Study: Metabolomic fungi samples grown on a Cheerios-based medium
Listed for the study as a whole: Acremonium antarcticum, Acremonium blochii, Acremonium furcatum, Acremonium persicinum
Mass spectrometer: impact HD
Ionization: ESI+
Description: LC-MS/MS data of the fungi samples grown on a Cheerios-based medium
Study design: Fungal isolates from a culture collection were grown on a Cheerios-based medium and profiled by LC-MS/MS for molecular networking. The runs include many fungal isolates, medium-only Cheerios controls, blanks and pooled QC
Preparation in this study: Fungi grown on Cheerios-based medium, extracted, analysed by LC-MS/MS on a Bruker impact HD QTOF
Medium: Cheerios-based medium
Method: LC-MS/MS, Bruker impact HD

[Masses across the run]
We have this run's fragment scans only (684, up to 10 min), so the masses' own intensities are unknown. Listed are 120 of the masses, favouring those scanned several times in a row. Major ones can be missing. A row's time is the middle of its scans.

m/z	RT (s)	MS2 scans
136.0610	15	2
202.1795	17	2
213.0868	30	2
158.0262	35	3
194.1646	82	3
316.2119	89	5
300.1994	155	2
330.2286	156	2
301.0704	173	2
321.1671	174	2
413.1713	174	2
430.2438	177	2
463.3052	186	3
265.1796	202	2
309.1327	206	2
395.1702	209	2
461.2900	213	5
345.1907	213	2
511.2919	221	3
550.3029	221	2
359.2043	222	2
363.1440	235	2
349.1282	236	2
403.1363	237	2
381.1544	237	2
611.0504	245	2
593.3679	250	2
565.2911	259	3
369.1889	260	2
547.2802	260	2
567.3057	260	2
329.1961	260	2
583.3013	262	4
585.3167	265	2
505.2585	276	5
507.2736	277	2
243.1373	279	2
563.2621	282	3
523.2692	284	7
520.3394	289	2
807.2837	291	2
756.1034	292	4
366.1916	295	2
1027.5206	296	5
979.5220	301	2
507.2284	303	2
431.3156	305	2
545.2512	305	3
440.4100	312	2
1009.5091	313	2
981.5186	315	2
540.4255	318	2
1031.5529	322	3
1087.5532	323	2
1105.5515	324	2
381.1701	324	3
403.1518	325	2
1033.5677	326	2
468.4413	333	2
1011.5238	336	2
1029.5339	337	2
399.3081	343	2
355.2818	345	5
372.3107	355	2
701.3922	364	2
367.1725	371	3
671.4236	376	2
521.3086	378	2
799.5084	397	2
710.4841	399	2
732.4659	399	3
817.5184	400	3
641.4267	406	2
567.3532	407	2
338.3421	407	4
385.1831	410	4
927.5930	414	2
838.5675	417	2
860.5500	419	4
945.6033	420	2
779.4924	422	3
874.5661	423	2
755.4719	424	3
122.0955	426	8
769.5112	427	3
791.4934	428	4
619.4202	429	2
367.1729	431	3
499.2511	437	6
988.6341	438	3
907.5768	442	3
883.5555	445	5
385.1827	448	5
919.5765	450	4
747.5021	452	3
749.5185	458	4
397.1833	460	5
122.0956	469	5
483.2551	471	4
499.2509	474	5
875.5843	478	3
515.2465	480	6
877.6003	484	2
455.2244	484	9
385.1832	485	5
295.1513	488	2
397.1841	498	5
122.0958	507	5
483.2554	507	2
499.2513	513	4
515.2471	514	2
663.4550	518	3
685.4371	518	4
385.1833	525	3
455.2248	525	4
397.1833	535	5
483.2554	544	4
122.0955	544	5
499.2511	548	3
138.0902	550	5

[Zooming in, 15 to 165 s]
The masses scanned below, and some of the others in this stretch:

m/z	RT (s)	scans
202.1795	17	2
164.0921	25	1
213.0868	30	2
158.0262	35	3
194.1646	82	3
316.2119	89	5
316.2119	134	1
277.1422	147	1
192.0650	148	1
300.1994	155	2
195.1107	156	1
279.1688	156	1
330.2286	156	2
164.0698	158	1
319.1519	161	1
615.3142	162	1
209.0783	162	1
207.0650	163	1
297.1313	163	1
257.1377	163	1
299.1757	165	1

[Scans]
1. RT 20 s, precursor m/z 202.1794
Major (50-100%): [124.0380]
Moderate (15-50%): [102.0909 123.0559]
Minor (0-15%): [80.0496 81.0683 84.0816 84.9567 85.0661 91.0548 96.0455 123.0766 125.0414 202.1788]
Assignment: Tentative composition C11H24NO2+. This scan alone may not settle the call. Much of the strong signal is not assigned to this ion.

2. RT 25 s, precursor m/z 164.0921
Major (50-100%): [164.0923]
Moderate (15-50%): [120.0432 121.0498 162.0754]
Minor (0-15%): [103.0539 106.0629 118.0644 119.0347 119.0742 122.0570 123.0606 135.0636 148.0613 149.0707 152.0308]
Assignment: Neutral losses: C2H7N to 119.0347. By mass alone: 162.0754 C6H12NO4+, 148.0613 C6H6N5+, 119.0347 C5H3N4+, 118.0644 C8H8N+.

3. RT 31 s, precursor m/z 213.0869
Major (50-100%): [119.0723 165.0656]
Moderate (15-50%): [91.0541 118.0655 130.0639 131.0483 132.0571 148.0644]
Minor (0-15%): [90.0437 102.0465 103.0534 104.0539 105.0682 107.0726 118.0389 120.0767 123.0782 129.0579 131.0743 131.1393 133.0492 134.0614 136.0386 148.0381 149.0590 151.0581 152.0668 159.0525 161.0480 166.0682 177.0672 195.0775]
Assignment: Assigned ions: 165.0656 C8H9N2O2+, 118.0655 C8H8N+, 91.0541 C7H7+. [M+H]+ of C9H12N2O4, probably NC(CO)C(O)c1ccc([N+](=O)[O-])cc1. Estimated probability 0.76.
Structure candidates for C9H12N2O4 [M+H]+, most likely first: NC(CO)C(O)c1ccc([N+](=O)[O-])cc1, p=0.76 | other, p=0.24

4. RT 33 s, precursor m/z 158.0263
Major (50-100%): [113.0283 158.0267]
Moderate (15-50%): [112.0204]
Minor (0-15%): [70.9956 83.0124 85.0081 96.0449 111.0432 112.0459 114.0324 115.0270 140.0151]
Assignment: Neutral losses: CH2O2 to 112.0204. Assigned ions: 112.0204 C5H6NS+, 111.0432 C6H7O2+, 83.0124 C4H3O2+. [M+H]+ of C6H7NO2S, probably Cc1ncsc1CC(=O)O. Estimated probability 0.74.
Structure candidates for C6H7NO2S [M+H]+, most likely first: Cc1ncsc1CC(=O)O, p=0.74 | other, p=0.26

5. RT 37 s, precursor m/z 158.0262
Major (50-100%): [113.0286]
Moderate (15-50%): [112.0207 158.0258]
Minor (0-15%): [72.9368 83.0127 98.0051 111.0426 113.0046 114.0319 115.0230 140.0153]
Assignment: Neutral losses: CH2O2 to 112.0207. [M+H]+ of C6H7NO2S, probably Cc1ncsc1CC(=O)O. Estimated probability 0.74.
Structure candidates for C6H7NO2S [M+H]+, most likely first: Cc1ncsc1CC(=O)O, p=0.74 | other, p=0.26

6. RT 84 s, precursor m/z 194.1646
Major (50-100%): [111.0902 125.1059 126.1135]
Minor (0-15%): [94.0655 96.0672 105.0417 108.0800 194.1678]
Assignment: Tentative composition C11H20N3+. The call may need more than this one scan. Estimated probability 0.53.

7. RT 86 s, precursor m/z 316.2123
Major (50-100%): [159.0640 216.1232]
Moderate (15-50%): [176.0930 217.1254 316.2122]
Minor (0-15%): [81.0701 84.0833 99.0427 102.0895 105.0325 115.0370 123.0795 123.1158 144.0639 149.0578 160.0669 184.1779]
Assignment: Ion formula C16H30NO5+; adduct and structure open. This scan alone may not settle the call.

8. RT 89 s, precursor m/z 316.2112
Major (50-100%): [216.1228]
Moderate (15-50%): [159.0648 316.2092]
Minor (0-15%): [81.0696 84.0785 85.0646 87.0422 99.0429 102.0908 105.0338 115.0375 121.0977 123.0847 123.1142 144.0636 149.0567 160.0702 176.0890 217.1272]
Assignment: [M+H]+ of C16H29NO5; best candidate, uncertain: COC(=O)CCC(=O)OCCN1C(C)(C)CC(O)CC1(C)C. This scan alone may not settle the call. Estimated probability 0.66.
Structure candidates for C16H29NO5 [M+H]+, most likely first: COC(=O)CCC(=O)OCCN1C(C)(C)CC(O)CC1(C)C, p=0.66 | C=C(CC(=O)OC)OOCCN1C(C)(C)CC(O)CC1(C)C, p=0.03 | other, p=0.31

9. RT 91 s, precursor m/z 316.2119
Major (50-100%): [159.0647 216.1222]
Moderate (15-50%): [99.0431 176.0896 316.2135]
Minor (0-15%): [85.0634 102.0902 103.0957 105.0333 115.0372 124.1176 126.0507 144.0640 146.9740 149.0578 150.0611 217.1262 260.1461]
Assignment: [M+H]+ of C16H29NO5; best candidate, uncertain: COC(=O)CCC(=O)OCCN1C(C)(C)CC(O)CC1(C)C. This scan alone may not settle the call. Estimated probability 0.67.
Structure candidates for C16H29NO5 [M+H]+, most likely first: COC(=O)CCC(=O)OCCN1C(C)(C)CC(O)CC1(C)C, p=0.67 | C=C(CC(=O)OC)OOCCN1C(C)(C)CC(O)CC1(C)C, p=0.03 | other, p=0.30

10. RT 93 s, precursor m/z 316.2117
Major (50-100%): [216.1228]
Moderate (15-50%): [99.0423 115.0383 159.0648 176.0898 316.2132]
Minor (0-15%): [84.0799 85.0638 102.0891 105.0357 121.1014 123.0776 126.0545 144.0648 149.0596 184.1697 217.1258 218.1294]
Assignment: Fragment formulas: 216.1228 C10H18NO4+, 159.0648 C7H11O4+, 149.0596 C9H9O2+, 144.0648 C6H10NO3+, 126.0545 C6H8NO2+, 115.0383 C5H7O3+. [M+H]+ of C16H29NO5; best candidate, uncertain: COC(=O)CCC(=O)OCCN1C(C)(C)CC(O)CC1(C)C. Estimated probability 0.53.
Structure candidates for C16H29NO5 [M+H]+, most likely first: COC(=O)CCC(=O)OCCN1C(C)(C)CC(O)CC1(C)C, p=0.53 | C=C(CC(=O)OC)OOCCN1C(C)(C)CC(O)CC1(C)C, p=0.06 | COC(=O)CCC(=O)OCCN1C(C)(C)CCC(O)C1(C)C, p=0.03 | other, p=0.38

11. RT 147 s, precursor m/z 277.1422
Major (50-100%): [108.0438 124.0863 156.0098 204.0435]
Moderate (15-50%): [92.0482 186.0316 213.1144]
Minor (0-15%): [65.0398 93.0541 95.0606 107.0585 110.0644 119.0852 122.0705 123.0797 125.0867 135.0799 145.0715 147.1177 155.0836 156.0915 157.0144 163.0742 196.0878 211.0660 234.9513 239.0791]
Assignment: By mass alone: 124.0863 C6H10N3+, 123.0797 C8H11O+, 122.0705 C6H8N3+.

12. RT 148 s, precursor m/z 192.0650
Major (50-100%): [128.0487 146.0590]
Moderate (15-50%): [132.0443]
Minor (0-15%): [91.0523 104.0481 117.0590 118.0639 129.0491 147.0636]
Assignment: Peaks explained: 146.0590 C9H8NO+, 132.0443 C8H6NO+, 128.0487 C9H6N+, 118.0639 C8H8N+, 104.0481 C7H6N+. Putatively (2-oxo-2,3-dihydro-1H-indol-3-yl)acetic acid (C10H9NO3, [M+H]+): O=C(O)CC1C(O)=Nc2ccccc21 The isomer 2-oxo-1,2,3,4-tetrahydroquinoline-4-carboxylic acid (O=C1CC(C(=O)O)c2ccccc2N1) fits about as well.

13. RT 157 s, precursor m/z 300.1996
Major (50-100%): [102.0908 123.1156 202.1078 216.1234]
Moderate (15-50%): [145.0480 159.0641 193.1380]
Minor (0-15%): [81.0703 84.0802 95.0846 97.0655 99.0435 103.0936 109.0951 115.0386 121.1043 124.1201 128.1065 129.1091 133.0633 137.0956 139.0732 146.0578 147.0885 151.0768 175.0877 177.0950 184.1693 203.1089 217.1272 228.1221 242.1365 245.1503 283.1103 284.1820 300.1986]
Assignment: Likely magnesium adduct ion: MgC12H31NO4Na+. Estimated probability 0.56.

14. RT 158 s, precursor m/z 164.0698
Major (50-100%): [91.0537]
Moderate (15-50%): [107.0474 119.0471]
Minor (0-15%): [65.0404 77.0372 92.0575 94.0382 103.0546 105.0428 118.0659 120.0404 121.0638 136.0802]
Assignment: Neutral losses: CH3NO to 119.0471. By mass alone: 121.0638 C8H9O+, 91.0537 C7H7+. Commonly read as 91.0537 (benzyl or tropylium), though other structures fit.

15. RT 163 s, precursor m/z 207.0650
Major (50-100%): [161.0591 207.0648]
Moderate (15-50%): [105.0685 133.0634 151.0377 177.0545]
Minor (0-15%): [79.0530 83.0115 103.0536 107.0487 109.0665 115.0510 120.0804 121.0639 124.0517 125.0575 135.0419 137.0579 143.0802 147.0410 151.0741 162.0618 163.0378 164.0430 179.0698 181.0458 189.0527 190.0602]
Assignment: Fragments: 177.0545 C10H9O3+, 161.0591 C10H9O2+, 151.0377 C8H7O3+, 133.0634 C9H9O+. Level 2: 7-hydroxy-3-(hydroxymethyl)-5-methylisochromen-1-one | C11H10O4 | [M+H]+ | Cc1cc(O)cc2c(=O)oc(CO)cc12

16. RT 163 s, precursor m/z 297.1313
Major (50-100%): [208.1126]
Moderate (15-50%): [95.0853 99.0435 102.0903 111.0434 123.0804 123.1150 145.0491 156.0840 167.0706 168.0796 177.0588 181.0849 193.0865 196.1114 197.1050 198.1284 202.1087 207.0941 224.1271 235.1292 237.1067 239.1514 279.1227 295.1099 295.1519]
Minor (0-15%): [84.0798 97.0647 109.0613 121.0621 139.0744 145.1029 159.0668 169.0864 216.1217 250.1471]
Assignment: By mass alone: 145.0491 C6H9O4+, 123.0804 C8H11O+, 111.0434 C6H7O2+, 99.0435 C5H7O2+, 95.0853 C7H11+.

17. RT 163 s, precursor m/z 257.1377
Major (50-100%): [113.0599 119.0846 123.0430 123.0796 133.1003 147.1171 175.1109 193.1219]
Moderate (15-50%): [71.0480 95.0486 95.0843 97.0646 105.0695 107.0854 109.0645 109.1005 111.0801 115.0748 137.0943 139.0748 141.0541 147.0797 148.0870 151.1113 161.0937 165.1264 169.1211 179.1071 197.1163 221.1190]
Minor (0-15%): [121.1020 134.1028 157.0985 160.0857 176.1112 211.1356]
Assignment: Neutral losses: C2H4O2 to 197.1163, CH2O2 + H2O to 193.1219, C6H10O4 to 111.0801, C6H10O5 to 95.0843. Tentative composition C13H21O5+. This ion alone may not settle the call. Estimated probability 0.87.

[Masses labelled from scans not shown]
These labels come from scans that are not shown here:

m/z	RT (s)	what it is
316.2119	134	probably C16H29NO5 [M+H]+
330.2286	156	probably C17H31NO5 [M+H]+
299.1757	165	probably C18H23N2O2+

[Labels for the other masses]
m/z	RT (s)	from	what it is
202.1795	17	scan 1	tentatively C11H24NO2+ (the spectrum may be mixed)
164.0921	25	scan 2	not assigned
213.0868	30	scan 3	likely NC(CO)C(O)c1ccc([N+](=O)[O-])cc1, C9H12N2O4 [M+H]+
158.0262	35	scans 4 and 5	likely Cc1ncsc1CC(=O)O, C6H7NO2S [M+H]+
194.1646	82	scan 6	tentatively C11H20N3+
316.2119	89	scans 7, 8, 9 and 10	tentatively COC(=O)CCC(=O)OCCN1C(C)(C)CC(O)CC1(C)C, C16H29NO5 [M+H]+, usually a lab contaminant
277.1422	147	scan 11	not assigned
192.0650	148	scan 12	putatively (2-oxo-2,3-dihydro-1H-indol-3-yl)acetic acid or an isomer, C10H9NO3 [M+H]+
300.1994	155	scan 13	probably a magnesium adduct ion
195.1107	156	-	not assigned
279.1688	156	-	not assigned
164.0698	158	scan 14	not assigned
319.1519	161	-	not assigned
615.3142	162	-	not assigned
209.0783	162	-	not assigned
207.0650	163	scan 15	putatively 7-hydroxy-3-(hydroxymethyl)-5-methylisochromen-1-one, C11H10O4 [M+H]+
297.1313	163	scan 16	not assigned
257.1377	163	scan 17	tentatively C13H21O5+